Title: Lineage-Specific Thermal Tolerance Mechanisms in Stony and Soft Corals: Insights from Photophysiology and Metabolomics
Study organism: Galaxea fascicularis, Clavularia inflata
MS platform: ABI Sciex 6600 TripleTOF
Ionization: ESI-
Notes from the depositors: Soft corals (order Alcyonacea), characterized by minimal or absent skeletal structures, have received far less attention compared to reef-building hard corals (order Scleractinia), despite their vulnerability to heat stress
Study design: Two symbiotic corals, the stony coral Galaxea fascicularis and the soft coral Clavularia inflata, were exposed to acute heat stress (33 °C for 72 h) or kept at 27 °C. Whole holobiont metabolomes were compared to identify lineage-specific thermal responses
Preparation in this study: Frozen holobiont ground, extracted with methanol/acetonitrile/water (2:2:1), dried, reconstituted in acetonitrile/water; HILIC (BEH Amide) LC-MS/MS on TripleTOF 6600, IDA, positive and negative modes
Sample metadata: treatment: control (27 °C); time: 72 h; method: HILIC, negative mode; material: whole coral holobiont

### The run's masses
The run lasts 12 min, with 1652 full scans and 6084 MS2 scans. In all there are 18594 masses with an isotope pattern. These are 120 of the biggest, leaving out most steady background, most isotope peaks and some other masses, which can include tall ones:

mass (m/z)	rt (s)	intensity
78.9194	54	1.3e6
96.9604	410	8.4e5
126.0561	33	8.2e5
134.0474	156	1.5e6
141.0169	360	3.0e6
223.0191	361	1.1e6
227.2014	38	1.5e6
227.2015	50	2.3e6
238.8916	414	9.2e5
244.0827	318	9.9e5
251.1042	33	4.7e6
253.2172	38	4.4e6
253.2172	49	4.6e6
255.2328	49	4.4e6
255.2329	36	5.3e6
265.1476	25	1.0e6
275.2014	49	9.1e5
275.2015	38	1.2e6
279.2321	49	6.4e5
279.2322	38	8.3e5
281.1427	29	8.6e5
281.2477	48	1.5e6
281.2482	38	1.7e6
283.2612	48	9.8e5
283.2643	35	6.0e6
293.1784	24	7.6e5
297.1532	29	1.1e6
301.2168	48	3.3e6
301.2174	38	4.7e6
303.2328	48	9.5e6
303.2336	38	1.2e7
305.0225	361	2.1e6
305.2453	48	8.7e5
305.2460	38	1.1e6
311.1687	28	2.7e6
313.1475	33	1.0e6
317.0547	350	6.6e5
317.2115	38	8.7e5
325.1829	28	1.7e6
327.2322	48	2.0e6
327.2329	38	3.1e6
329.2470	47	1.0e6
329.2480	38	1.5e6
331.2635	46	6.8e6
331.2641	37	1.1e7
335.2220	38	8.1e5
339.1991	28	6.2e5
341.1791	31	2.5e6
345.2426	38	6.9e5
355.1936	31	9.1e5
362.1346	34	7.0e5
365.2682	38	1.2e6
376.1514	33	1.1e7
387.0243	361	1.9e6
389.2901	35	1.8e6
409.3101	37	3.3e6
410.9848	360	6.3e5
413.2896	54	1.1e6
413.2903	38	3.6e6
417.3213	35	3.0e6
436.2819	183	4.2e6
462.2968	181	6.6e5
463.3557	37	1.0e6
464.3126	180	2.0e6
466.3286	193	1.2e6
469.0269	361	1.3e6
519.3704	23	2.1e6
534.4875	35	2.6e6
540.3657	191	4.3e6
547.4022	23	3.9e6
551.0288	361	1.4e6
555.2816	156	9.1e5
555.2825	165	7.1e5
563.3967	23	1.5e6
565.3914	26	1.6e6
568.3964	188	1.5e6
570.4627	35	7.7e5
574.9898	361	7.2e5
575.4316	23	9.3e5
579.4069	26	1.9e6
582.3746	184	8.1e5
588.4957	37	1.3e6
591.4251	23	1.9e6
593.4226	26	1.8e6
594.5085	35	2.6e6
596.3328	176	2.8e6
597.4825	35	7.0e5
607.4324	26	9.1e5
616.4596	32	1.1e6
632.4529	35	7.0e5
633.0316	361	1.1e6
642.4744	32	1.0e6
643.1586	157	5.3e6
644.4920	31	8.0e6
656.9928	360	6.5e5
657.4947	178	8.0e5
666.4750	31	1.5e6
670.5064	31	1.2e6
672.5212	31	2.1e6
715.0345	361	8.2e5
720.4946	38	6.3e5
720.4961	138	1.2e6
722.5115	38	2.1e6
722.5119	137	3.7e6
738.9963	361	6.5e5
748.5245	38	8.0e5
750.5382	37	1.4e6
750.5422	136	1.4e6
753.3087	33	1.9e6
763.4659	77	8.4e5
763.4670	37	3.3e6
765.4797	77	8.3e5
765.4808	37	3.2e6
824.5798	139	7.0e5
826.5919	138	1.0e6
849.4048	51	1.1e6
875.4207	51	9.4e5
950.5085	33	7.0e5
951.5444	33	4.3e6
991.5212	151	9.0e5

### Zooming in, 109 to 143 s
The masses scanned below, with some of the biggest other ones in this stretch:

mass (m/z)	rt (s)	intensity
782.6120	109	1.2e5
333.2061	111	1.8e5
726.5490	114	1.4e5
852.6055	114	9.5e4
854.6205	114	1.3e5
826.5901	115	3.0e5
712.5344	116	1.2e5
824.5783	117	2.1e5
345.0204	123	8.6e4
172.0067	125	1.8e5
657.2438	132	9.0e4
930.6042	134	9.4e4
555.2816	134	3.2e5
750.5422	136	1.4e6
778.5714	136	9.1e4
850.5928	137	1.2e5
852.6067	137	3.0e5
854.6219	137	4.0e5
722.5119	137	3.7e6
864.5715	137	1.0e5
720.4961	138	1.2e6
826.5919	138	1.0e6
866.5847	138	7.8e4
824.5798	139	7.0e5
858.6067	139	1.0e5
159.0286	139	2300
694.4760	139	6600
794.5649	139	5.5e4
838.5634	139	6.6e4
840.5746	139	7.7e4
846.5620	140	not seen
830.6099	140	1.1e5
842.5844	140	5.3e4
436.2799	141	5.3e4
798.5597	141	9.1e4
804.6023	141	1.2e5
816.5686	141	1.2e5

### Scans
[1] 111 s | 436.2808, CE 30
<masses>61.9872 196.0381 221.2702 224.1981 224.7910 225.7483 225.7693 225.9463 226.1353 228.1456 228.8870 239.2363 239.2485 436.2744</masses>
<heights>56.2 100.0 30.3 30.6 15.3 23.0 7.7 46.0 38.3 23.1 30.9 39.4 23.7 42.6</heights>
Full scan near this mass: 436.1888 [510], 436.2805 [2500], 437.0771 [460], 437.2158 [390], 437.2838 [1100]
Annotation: The ion is C21H43NO6P-. Class: Glycerophospholipids. This scan alone may not settle the call.
Annotated peaks: 196.0381 = C5H11NO5P- | 239.2363 = C16H31O- loss of C5H12NO5P

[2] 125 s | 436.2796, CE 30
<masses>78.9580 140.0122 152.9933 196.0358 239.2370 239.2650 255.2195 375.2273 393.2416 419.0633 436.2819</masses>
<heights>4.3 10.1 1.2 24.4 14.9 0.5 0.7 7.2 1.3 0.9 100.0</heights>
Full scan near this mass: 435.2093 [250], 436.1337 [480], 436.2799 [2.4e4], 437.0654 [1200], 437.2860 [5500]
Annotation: The ion is C21H43NO6P-.

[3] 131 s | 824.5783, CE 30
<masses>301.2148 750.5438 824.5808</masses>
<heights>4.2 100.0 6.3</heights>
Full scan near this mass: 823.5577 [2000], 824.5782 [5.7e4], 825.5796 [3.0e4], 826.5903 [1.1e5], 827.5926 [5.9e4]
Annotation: The ion is C46H83NO9P-. Class: Glycerophospholipids.
Annotated peaks: 750.5438 = C43H77NO7P- loss of C3H6O2 | 824.5808 = precursor

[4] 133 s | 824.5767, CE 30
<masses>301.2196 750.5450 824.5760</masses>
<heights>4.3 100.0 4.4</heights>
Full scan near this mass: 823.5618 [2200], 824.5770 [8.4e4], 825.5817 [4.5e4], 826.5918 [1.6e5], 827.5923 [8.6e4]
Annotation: The ion is C46H83NO9P-. Class: Glycerophospholipids.
Annotated peaks: 750.5450 = C43H77NO7P- loss of C3H6O2 | 824.5760 = precursor

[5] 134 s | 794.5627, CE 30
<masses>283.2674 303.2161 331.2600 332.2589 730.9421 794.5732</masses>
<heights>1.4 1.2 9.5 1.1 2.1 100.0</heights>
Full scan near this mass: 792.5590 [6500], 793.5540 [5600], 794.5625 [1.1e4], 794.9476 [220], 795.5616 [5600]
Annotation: Tentative composition C45H81NO8P-. This scan alone may not settle the call.

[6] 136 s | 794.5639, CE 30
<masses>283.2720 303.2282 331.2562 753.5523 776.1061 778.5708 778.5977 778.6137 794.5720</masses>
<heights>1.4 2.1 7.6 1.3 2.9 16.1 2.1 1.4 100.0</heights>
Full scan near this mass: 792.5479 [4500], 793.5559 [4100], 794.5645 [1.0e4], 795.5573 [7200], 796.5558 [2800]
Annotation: Tentative composition C45H81NO8P-. This scan alone may not settle the call.

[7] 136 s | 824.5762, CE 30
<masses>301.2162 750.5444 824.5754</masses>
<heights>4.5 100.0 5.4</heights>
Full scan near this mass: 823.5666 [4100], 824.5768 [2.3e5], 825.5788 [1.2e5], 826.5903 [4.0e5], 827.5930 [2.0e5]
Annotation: The ion is C46H83NO9P-. Class: Glycerophospholipids.
Annotated peaks: 301.2162 = C20H29O2- | 750.5444 = C43H77NO7P- loss of C3H6O2 | 824.5754 = precursor

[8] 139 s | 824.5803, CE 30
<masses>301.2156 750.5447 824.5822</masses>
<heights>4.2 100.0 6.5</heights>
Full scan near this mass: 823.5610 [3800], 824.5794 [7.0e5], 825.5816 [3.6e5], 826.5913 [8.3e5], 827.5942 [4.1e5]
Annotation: A weak lead: PC O-36:5, C44H80NO7P, [M+CH3COO]-.
Annotated peaks: 301.2156 = C20H29O2- | 750.5447 = C43H77NO7P- loss of C3H6O2 | 824.5822 = precursor

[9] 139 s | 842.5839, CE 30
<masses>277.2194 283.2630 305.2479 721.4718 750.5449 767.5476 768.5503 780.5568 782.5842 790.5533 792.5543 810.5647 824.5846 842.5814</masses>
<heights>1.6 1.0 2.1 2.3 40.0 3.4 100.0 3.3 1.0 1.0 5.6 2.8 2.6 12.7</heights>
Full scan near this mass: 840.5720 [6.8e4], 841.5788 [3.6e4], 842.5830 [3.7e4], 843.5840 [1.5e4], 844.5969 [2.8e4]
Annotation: Ion C46H85NO10P-, likely [M+CH3COO]- of C44H82NO8P; structure open. Class: Glycerophospholipids.
Annotated peaks: 750.5449 = C43H77NO7P- loss of C3H8O3 | 768.5503 = C43H79NO8P- loss of C3H6O2 | 792.5543 = C45H79NO8P- | 842.5814 = precursor

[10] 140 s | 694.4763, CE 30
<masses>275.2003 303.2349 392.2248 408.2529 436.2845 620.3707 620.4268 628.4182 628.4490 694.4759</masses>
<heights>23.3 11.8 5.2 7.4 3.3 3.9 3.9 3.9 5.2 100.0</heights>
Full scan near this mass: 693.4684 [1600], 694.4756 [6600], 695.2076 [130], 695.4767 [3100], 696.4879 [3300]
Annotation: Ion C39H69NO7P-, likely [M-H]- of C39H70NO7P; structure open. Class: Glycerophospholipids.
Annotated peaks: 275.2003 = C18H27O2- | 303.2349 = C20H31O2- | 408.2529 = C19H39NO6P- | 436.2845 = C21H43NO6P- | 628.4490 = C38H63NO4P- | 694.4759 = precursor

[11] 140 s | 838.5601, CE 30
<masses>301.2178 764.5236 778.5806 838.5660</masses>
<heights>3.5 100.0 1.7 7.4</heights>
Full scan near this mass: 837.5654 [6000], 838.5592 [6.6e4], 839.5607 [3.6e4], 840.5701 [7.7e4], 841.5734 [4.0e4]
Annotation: Tentative composition C44H82NNaO10P-. This ion alone may not settle the call.

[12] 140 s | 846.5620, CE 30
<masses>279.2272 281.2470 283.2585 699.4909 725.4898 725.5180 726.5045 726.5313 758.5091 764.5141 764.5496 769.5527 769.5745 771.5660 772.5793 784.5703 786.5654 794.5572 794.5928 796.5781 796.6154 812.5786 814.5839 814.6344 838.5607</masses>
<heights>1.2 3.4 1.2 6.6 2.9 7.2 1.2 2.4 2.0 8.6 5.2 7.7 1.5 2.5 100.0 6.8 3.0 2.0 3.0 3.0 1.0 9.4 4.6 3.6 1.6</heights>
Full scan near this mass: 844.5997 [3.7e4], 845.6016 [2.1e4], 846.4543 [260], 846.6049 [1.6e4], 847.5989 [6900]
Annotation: Tentative composition C46H82NNaO9P-. This ion alone may not settle the call.

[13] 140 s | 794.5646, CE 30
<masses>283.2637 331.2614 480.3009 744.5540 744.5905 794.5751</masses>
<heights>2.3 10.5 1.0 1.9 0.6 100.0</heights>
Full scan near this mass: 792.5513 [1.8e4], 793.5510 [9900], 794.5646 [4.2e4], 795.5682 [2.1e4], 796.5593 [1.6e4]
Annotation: The ion is C45H81NO8P-. This scan alone may not settle the call.

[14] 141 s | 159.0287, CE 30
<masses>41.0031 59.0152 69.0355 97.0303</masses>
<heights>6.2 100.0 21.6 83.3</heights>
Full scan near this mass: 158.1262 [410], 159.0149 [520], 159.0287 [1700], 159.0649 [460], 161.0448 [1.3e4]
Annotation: The ion is C6H7O5-.
Annotated peaks: 41.0031 = C2HO- loss of C4H6O4 | 69.0355 = C4H5O- loss of C2H2O4 | 97.0303 = C5H5O2- loss of CH2O3

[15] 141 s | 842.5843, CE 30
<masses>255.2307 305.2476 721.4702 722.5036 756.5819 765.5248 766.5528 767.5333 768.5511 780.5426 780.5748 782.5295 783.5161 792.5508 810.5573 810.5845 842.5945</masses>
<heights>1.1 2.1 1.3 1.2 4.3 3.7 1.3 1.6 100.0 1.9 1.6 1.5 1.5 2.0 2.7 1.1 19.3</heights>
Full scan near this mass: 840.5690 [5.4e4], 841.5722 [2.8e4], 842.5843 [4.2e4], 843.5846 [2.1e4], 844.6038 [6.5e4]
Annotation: Ion C46H85NO10P-, likely [M+CH3COO]- of C44H82NO8P; structure open. Class: Glycerophospholipids.
Annotated peaks: 756.5819 = C46H78NO7- | 768.5511 = C43H79NO8P- loss of C3H6O2 | 842.5945 = precursor

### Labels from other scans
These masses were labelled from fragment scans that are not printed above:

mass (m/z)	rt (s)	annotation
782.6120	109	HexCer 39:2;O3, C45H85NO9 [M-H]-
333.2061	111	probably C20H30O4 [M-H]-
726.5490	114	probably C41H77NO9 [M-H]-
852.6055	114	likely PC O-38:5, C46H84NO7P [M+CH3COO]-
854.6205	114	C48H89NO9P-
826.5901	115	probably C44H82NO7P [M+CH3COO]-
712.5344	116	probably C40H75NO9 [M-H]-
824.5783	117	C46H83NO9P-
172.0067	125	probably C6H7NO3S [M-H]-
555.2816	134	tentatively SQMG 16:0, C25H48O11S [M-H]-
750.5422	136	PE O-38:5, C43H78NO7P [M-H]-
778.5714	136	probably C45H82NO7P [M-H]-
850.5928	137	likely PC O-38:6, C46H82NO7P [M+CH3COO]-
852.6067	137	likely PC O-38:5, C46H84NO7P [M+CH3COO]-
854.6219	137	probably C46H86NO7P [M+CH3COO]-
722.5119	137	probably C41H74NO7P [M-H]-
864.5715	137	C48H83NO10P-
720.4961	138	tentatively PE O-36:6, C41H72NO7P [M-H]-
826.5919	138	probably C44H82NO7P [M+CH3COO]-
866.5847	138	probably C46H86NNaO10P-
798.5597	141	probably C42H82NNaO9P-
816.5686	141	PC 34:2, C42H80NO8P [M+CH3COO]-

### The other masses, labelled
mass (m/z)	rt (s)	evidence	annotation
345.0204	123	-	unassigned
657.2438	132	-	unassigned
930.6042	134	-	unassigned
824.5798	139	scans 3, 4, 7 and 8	tentatively PC O-36:5, C44H80NO7P [M+CH3COO]-
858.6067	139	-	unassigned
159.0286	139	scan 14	C6H7O5-
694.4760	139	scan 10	probably C39H70NO7P [M-H]-
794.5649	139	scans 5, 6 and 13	tentatively C45H81NO8P-
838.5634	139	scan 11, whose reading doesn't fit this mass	unassigned
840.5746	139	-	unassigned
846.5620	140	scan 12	tentatively C46H82NNaO9P- (not in the survey scan, so doubtful)
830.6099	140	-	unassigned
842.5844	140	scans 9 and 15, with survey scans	probably an isotope peak of 840.5746, and not the ion that its scan alone suggests
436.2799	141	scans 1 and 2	probably C21H43NO6P-
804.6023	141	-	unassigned